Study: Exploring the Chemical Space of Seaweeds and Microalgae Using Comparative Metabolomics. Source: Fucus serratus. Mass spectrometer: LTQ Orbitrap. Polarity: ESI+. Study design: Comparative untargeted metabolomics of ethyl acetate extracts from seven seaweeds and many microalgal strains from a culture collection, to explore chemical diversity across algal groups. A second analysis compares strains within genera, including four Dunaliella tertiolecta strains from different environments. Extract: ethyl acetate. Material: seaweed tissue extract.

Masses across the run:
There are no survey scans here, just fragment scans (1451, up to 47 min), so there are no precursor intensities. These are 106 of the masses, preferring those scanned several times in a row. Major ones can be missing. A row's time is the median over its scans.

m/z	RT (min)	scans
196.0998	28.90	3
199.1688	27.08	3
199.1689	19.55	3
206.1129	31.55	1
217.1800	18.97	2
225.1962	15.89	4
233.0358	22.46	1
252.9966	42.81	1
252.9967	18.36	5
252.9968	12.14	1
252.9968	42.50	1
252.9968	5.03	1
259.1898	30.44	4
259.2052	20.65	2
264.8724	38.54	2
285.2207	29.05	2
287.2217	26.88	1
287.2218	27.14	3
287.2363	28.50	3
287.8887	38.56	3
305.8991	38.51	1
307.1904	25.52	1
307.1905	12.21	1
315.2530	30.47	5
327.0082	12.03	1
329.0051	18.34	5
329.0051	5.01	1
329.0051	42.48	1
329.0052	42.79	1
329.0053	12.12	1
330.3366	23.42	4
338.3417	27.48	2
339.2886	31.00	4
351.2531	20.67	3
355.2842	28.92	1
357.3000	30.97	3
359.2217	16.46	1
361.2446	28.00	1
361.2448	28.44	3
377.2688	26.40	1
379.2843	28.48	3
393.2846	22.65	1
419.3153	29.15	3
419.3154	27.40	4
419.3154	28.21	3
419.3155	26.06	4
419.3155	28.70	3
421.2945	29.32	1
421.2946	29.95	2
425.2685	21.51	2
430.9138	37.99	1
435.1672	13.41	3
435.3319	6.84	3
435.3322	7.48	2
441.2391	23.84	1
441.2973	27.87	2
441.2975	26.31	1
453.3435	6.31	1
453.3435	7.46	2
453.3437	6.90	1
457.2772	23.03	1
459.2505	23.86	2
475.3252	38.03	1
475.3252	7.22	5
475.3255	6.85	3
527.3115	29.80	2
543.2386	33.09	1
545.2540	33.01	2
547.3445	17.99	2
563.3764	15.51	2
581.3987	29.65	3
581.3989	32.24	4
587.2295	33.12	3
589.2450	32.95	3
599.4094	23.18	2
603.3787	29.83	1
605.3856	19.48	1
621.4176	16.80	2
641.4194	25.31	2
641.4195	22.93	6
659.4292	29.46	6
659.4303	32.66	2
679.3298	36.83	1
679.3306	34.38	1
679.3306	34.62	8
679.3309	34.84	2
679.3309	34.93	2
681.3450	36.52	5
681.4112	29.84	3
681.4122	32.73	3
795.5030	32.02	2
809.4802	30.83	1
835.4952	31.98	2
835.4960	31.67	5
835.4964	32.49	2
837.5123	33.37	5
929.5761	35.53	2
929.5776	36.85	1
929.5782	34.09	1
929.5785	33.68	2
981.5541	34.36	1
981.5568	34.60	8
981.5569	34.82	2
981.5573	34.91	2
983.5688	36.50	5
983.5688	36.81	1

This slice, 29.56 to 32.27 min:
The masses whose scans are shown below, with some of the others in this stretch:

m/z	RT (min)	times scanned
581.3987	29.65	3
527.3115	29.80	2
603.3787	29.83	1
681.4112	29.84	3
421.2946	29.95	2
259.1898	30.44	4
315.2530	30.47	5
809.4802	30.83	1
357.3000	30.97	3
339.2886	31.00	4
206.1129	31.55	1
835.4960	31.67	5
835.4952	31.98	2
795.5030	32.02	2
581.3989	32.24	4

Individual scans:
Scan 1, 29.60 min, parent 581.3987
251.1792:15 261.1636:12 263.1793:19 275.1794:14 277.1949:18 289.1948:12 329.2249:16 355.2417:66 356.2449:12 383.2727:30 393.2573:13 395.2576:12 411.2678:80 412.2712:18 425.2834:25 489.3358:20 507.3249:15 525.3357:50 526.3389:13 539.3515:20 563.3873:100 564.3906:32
Likely formula C40H52O3 ([M+H]+, ion C40H53O3+). (p = 0.76).
Fragment ions:
563.3873 C40H51O2+
539.3515 C37H47O3+
525.3357 C36H45O3+
507.3249 C36H43O2+
489.3358 C33H45O3+
425.2834 C31H37O+
411.2678 C30H35O+
395.2576 C26H35O3+
393.2573 C30H33+
383.2727 C29H35+
355.2417 C27H31+
289.1948 C22H25+
277.1949 C21H25+
275.1794 C21H23+
263.1793 C20H23+
261.1636 C20H21+
251.1792 C19H23+

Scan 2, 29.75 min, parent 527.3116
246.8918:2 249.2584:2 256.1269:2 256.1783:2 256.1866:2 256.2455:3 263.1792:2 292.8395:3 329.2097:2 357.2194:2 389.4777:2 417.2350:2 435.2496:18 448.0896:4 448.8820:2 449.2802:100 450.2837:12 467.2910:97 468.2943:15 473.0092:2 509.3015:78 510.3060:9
Tentative composition C30H43N2O6+. (p = 0.85).
Fragment ions:
509.3015 C30H41N2O5+
467.2910 C28H39N2O4+
449.2802 C28H37N2O3+
435.2496 C23H35N2O6+

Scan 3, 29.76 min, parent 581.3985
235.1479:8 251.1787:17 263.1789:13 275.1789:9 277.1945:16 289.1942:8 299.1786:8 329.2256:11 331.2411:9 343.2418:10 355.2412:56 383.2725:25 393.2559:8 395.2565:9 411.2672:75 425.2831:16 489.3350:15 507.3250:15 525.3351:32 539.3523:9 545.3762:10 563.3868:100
Likely formula C40H52O3 ([M+H]+, ion C40H53O3+). (p = 0.77).
Fragment ions:
563.3868 C40H51O2+
545.3762 C40H49O+
539.3523 C37H47O3+
525.3351 C36H45O3+
507.3250 C36H43O2+
489.3350 C33H45O3+
425.2831 C31H37O+
411.2672 C30H35O+
383.2725 C29H35+
355.2412 C27H31+
343.2418 C26H31+
331.2411 C25H31+
329.2256 C25H29+
299.1786 C23H23+
289.1942 C22H25+
277.1945 C21H25+
275.1789 C21H23+
263.1789 C20H23+
251.1787 C19H23+
235.1479 C18H19+

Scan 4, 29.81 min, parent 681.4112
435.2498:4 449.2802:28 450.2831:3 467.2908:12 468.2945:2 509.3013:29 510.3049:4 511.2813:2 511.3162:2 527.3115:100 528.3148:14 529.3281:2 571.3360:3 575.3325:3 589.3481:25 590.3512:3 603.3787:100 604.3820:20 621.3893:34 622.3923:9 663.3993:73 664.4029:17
Composition C42H58NaO6+; not identified further.

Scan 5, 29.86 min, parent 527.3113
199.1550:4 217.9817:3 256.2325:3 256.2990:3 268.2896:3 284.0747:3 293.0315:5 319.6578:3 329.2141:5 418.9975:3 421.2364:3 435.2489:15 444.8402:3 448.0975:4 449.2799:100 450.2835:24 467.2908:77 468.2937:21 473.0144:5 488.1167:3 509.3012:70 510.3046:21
Likely formula C30H42N2O6 ([M+H]+, ion C30H43N2O6+). (p = 0.76).
Fragment ions:
509.3012 C30H41N2O5+
467.2908 C28H39N2O4+
449.2799 C28H37N2O3+
435.2489 C23H35N2O6+

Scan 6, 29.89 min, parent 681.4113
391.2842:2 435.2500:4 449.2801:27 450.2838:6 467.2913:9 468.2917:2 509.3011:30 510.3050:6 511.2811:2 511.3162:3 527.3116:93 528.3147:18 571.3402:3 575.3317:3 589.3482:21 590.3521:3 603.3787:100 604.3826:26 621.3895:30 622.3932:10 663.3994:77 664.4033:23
Composition C42H58NaO6+; not identified further.

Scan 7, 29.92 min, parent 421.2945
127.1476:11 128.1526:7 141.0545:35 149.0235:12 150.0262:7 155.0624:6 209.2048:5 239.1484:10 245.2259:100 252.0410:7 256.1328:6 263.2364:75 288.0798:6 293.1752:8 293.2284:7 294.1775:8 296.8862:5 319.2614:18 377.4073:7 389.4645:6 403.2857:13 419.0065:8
Tentative composition C25H41O5+. A better scan would help confirm this. (p = 0.81).
Fragment ions:
293.1752 C17H25O4+
263.2364 C18H31O+
245.2259 C18H29+
149.0235 C8H5O3+
141.0545 C7H9O3+
127.1476 C9H19+

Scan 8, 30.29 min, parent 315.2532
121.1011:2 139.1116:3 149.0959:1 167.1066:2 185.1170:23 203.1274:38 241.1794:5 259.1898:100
Likely Dibutyl sebacate, CCCCOC(=O)CCCCCCCCC(=O)OCCCC (C18H34O4, [M+H]+). (p = 0.87).
Structure candidates for C18H34O4 [M+H]+, most likely first:
0.87 Dibutyl sebacate, CCCCOC(=O)CCCCCCCCC(=O)OCCCC
0.13 something else
Fragment ions:
259.1898 C14H27O4+
241.1794 C14H25O3+
203.1274 C10H19O4+
185.1170 C10H17O3+

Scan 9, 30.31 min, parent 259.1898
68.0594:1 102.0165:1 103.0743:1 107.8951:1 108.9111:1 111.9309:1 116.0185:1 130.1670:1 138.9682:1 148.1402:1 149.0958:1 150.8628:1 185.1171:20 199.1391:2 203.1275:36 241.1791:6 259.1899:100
Likely formula C14H26O4 ([M+H]+, ion C14H27O4+). A better scan would help confirm this. (p = 0.76).
Structure candidates for C14H26O4 [M+H]+, most likely first:
0.07 dibutyladipate, CCCCOC(=O)CCCCC(=O)OCCCC
0.03 Diisobutyl adipate, CC(C)COC(=O)CCCCC(=O)OCC(C)C
0.03 10-butoxy-10-oxodecanoic acid, CCCCOC(=O)CCCCCCCCC(=O)O (in silico)
0.87 something else
Fragment ions:
259.1899 C14H27O4+ precursor
241.1791 C14H25O3+
203.1275 C10H19O4+
185.1171 C10H17O3+

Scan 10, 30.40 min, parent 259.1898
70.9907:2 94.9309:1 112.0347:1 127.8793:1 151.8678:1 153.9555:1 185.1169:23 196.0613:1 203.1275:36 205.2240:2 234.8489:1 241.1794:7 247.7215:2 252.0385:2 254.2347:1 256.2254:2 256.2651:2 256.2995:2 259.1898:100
Likely formula C14H26O4 ([M+H]+, ion C14H27O4+). A better scan would help confirm this. (p = 0.79).
Structure candidates for C14H26O4 [M+H]+, most likely first:
0.08 dibutyladipate, CCCCOC(=O)CCCCC(=O)OCCCC
0.04 Diisobutyl adipate, CC(C)COC(=O)CCCCC(=O)OCC(C)C
0.03 10-butoxy-10-oxodecanoic acid, CCCCOC(=O)CCCCCCCCC(=O)O (in silico)
0.85 something else
Fragment ions:
259.1898 C14H27O4+ precursor
241.1794 C14H25O3+
203.1275 C10H19O4+
185.1169 C10H17O3+

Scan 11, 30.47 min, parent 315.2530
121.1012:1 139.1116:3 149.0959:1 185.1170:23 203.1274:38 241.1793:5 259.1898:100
Likely Dibutyl sebacate, CCCCOC(=O)CCCCCCCCC(=O)OCCCC (C18H34O4, [M+H]+). (p = 0.87).
Structure candidates for C18H34O4 [M+H]+, most likely first:
0.87 Dibutyl sebacate, CCCCOC(=O)CCCCCCCCC(=O)OCCCC
0.13 something else
Fragment ions:
259.1898 C14H27O4+
241.1793 C14H25O3+
203.1274 C10H19O4+
185.1170 C10H17O3+

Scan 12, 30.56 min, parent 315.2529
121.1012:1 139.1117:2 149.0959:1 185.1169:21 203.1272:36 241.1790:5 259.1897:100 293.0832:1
Likely Dibutyl sebacate, CCCCOC(=O)CCCCCCCCC(=O)OCCCC (C18H34O4, [M+H]+). (p = 0.87).
Structure candidates for C18H34O4 [M+H]+, most likely first:
0.87 Dibutyl sebacate, CCCCOC(=O)CCCCCCCCC(=O)OCCCC
0.13 something else
Fragment ions:
259.1897 C14H27O4+
241.1790 C14H25O3+
203.1272 C10H19O4+
185.1169 C10H17O3+

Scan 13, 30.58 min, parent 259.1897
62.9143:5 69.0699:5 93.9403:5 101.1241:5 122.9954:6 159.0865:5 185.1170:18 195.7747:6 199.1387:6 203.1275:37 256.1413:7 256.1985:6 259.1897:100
Tentative composition C14H27O4+. A better scan would help confirm this. (p = 0.77).
Fragment ions:
259.1897 C14H27O4+ precursor
203.1275 C10H19O4+
185.1170 C10H17O3+
69.0699 C5H9+

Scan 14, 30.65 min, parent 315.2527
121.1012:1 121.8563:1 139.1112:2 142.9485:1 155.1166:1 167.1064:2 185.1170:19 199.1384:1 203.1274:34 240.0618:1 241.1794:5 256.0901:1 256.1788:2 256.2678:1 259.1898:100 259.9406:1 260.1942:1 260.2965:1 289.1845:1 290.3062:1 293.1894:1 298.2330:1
Putatively Dibutyl sebacate (C18H34O4, [M+H]+): CCCCOC(=O)CCCCCCCCC(=O)OCCCC.
Fragment ions:
259.1898 C14H27O4+
241.1794 C14H25O3+
203.1274 C10H19O4+
185.1170 C10H17O3+

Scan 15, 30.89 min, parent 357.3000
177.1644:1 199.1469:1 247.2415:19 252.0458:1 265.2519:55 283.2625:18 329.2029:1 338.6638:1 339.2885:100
C21H40O4, [M+H]+: MG 18:1 or an isomer (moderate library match).
Fragment ions:
339.2885 C21H39O3+
283.2625 C18H35O2+
265.2519 C18H33O+
247.2415 C18H31+
177.1644 C13H21+

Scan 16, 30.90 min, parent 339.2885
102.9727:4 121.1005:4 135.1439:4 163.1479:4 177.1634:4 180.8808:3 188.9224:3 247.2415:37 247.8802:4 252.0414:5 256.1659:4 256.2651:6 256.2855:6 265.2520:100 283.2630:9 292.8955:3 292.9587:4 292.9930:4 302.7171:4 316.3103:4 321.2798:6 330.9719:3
Elutes with scan 15, and the two masses fit one molecule, C21H40O4, as [M+H]+ there and [M+H-H2O]+ here. Without that clue: Candidate ion formulas, none certain: C21H39O3+, score 0.73. If C21H39O3+: assigned product ions: 283.2630 C18H35O2+, 265.2520 C18H33O+, 247.2415 C18H31+, 177.1634 C13H21+, 163.1479 C12H19+. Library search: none.

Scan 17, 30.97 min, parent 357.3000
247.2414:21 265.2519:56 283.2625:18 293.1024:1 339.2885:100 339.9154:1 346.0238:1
Likely formula C21H40O4 ([M+H]+, ion C21H41O4+). (p = 0.96).
Fragment ions:
339.2885 C21H39O3+
283.2625 C18H35O2+
265.2519 C18H33O+
247.2414 C18H31+

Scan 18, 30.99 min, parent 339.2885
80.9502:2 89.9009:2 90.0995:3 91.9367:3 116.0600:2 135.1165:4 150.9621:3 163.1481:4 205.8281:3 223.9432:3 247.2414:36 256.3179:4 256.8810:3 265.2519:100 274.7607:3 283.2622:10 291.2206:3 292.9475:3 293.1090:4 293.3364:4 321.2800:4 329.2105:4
Elutes with scan 15, and together they fit one molecule, C21H40O4, as [M+H]+ there and [M+H-H2O]+ here. The ion is then C21H39O3+.
Fragment ions:
283.2622 C18H35O2+
265.2519 C18H33O+
247.2414 C18H31+
163.1481 C12H19+

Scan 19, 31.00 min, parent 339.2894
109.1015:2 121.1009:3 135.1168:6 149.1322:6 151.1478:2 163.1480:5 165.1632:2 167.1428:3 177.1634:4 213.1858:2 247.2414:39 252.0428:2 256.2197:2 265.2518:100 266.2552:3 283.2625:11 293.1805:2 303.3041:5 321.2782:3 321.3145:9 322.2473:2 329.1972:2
Elutes with scan 15, and the two masses fit one molecule, C21H40O4, as [M+H]+ there and [M+H-H2O]+ here. The ion is then C21H39O3+.
Fragment ions:
283.2625 C18H35O2+
265.2518 C18H33O+
247.2414 C18H31+
177.1634 C13H21+
163.1480 C12H19+
149.1322 C11H17+
135.1168 C10H15+

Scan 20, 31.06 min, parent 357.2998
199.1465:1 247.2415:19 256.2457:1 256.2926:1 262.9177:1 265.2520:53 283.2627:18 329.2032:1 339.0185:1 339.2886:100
Likely formula C21H40O4 ([M+H]+, ion C21H41O4+). (p = 0.96).
Fragment ions:
339.2886 C21H39O3+
283.2627 C18H35O2+
265.2520 C18H33O+
247.2415 C18H31+

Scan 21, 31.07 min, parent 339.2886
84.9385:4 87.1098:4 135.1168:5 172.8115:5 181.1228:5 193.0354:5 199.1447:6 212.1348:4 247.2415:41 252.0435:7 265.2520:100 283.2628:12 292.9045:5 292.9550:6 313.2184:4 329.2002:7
Appears at about the same time as scan 15, and the two masses fit one molecule, C21H40O4, as [M+H]+ there and [M+H-H2O]+ here. The ion is then C21H39O3+.
Fragment ions:
283.2628 C18H35O2+
265.2520 C18H33O+
247.2415 C18H31+
181.1228 C11H17O2+
135.1168 C10H15+

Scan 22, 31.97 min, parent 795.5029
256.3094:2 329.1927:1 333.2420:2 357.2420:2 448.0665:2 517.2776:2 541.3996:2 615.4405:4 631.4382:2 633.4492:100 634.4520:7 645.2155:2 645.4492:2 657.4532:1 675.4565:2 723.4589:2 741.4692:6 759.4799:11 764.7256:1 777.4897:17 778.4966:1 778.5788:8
Precursor loses 2 H2O to 759.4799, C6H10O5 to 633.4492. No confident formula. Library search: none.

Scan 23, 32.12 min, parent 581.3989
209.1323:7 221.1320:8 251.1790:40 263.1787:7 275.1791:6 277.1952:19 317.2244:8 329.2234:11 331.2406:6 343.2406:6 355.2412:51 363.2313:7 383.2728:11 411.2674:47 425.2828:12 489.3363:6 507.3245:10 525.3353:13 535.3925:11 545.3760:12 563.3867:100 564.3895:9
Composition C40H53O3+; not identified further. (p = 0.92).
Fragment ions:
563.3867 C40H51O2+
535.3925 C39H51O+
525.3353 C36H45O3+
507.3245 C36H43O2+
489.3363 C33H45O3+
425.2828 C31H37O+
411.2674 C30H35O+
383.2728 C29H35+
363.2313 C25H31O2+
355.2412 C27H31+
277.1952 C21H25+
275.1791 C21H23+
263.1787 C20H23+
251.1790 C19H23+
221.1320 C17H17+
209.1323 C16H17+

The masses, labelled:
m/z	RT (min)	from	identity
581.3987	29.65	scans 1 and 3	probably C40H52O3 [M+H]+
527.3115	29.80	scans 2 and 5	probably C30H42N2O6 [M+H]+
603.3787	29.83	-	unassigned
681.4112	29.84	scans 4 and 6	probably C42H58NaO6+
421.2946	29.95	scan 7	tentatively C25H41O5+
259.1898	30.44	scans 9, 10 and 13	probably C14H26O4 [M+H]+
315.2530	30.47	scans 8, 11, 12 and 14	likely Dibutyl sebacate, C18H34O4 [M+H]+, usually a lab contaminant
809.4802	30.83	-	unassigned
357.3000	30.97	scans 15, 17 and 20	tentatively MG 18:1 or an isomer, C21H40O4 [M+H]+
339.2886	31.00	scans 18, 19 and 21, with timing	probably [M+H-H2O]+ of the molecule that gives 357.3000 (tentatively MG 18:1 or an isomer)
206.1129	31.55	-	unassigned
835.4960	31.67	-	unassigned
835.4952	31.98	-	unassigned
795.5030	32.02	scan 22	unassigned
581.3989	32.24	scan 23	C40H53O3+

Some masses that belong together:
- At 30.97 min, 2 masses probably come from one molecule, tentatively MG 18:1 or an isomer (C21H40O4): 357.3000 [M+H]+ and 339.2886 [M+H-H2O]+.